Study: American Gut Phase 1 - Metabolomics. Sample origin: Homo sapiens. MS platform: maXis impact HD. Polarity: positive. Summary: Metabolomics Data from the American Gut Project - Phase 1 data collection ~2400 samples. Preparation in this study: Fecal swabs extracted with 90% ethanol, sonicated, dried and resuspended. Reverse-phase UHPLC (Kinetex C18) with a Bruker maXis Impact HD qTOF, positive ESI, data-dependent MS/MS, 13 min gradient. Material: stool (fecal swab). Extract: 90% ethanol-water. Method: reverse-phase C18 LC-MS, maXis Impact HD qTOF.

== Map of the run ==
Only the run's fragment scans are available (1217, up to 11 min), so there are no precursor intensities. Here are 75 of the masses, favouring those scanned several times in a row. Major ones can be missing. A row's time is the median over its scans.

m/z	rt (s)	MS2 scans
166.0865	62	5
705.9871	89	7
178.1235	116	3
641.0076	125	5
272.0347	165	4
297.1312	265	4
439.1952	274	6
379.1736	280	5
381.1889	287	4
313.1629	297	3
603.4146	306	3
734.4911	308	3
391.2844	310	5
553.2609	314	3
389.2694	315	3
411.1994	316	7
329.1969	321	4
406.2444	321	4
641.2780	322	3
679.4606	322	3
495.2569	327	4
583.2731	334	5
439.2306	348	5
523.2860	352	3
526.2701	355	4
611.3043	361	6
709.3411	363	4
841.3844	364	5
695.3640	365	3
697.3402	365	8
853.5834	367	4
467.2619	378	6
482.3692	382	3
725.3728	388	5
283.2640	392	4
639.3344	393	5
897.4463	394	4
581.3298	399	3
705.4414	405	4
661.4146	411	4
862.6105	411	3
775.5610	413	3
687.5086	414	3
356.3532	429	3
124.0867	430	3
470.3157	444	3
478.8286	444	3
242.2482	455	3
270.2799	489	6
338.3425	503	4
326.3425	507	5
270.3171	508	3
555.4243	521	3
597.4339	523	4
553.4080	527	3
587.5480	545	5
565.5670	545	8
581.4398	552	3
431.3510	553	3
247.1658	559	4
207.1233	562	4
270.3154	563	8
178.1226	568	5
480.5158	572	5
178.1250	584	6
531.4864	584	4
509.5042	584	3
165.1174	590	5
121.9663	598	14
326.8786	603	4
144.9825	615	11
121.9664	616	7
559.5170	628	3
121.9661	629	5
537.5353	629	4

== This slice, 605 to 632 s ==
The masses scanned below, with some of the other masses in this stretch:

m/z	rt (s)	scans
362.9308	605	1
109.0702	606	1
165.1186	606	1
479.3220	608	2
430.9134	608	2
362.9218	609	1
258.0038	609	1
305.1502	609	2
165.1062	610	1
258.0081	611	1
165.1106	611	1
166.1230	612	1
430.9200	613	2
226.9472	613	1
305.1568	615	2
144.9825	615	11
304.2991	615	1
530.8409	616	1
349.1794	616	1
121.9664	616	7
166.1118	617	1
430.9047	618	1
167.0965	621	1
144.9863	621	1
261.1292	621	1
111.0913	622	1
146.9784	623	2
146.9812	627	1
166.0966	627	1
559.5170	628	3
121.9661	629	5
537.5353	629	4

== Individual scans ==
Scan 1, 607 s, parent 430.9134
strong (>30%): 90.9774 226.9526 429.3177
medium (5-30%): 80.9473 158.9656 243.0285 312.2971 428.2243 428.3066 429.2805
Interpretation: Reads as salt cluster ion.

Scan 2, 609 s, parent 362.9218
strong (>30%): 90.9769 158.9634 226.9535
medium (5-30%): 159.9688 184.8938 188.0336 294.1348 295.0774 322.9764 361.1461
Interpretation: Reads as inorganic or metal-containing ion. A better scan would help confirm this.

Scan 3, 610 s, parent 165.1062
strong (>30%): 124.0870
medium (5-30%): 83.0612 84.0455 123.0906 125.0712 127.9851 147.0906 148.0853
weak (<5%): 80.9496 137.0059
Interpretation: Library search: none. No confident formula.

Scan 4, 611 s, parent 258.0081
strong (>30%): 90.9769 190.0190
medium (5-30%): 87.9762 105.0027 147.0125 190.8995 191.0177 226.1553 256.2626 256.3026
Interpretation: Reads as inorganic or metal-containing ion. A better scan would help confirm this.

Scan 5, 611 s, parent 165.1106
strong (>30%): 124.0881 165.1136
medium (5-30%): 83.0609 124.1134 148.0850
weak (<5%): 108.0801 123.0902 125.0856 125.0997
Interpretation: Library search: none. No confident formula. Losses from the precursor: NH3 to 148.0850. By mass alone: 83.0609 C4H7N2+.

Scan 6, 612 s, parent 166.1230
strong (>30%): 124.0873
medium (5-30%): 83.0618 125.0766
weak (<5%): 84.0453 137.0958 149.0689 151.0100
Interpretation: Composition C10H16NO+; not identified further.

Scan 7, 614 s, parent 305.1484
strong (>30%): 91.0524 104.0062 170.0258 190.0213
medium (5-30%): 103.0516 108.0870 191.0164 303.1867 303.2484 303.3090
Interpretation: Ion formula probably C14H22N2NaO4+. A better scan would help confirm this.

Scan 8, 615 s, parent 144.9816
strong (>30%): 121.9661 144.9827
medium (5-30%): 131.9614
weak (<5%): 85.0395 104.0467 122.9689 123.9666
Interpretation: Reads as inorganic or metal-containing ion.

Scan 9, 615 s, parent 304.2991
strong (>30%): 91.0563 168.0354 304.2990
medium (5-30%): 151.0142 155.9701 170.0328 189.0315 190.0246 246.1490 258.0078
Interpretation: Ion formula probably C21H38N+. Some main peaks are unassigned, so the spectrum may be mixed.

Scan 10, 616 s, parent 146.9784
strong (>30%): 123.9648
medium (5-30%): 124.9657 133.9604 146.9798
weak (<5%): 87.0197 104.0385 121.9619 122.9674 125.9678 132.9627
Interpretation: Reads as inorganic or metal-containing ion.

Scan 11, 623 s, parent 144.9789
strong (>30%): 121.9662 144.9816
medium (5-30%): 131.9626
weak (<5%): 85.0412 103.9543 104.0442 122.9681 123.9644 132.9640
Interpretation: Reads as inorganic or metal-containing ion.

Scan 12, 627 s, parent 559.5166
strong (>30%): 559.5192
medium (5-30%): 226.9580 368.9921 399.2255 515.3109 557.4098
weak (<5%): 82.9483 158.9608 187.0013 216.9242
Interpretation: Ion formula probably C34H68N2NaO2+. This ion alone may not settle the call.

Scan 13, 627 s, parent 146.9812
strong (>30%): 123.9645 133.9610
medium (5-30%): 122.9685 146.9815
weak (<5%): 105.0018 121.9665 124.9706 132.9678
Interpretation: Reads as inorganic or metal-containing ion.

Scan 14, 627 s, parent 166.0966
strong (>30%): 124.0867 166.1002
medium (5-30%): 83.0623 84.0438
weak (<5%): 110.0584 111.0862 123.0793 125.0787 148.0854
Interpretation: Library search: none. Formula candidates: C8H12N3O+, score 0.64. Top candidate: [M+H]+ of C8H11N3O. Under C8H12N3O+: peaks explained: 124.0867 C6H10N3+, 84.0438 C4H6NO+. Losses from the precursor: C2H2O to 124.0867.

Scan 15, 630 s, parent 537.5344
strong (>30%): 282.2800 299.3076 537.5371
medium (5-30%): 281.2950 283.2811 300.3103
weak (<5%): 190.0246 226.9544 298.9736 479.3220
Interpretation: Ion C34H69N2O2+, likely [M+H]+ of C34H68N2O2; structure open. A better scan would help confirm this.
Peak assignments: 281.2950 = C18H37N2+; 282.2800 = C18H36NO+; 537.5371 = C34H69N2O2+ (precursor)
Structure candidates for C34H68N2O2 [M+H]+, most likely first: N-[2-(hexadecanoylamino)ethyl]hexadecanamide, CCCCCCCCCCCCCCCC(=O)NCCNC(=O)CCCCCCCCCCCCCCC 0.24; 2-hexyl-N-[2-(2-hexyldecanoylamino)ethyl]decanamide, CCCCCCCCC(CCCCCC)C(=O)NCCNC(=O)C(CCCCCC)CCCCCCCC 0.04; something else 0.72

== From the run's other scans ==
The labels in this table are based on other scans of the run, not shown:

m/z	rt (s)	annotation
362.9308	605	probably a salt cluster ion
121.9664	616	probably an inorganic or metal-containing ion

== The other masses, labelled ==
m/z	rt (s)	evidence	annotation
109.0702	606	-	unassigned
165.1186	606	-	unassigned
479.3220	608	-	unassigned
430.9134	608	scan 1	probably a salt cluster ion
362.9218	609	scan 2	probably an inorganic or metal-containing ion
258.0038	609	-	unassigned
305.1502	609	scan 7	tentatively C14H22N2NaO4+
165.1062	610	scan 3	unassigned
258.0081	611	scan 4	probably an inorganic or metal-containing ion
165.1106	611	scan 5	unassigned
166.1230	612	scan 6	C10H16NO+
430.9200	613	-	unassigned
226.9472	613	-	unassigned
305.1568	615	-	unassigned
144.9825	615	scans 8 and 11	probably an inorganic or metal-containing ion
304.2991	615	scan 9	tentatively C21H38N+ (the spectrum may be mixed)
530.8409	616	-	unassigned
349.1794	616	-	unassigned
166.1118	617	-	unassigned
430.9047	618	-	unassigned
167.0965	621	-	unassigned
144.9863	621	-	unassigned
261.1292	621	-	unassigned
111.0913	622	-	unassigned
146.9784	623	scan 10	probably an inorganic or metal-containing ion
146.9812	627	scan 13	probably an inorganic or metal-containing ion
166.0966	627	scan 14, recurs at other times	unassigned (perhaps background, or a peak's tail)
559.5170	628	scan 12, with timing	probably [M+Na]+ of the molecule that gives 537.5353 (C34H68N2O2)
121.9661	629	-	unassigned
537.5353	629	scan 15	probably C34H68N2O2 [M+H]+

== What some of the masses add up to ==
- At 629 s, 2 masses probably come from one molecule, C34H68N2O2: 537.5353 [M+H]+ and 559.5170 [M+Na]+.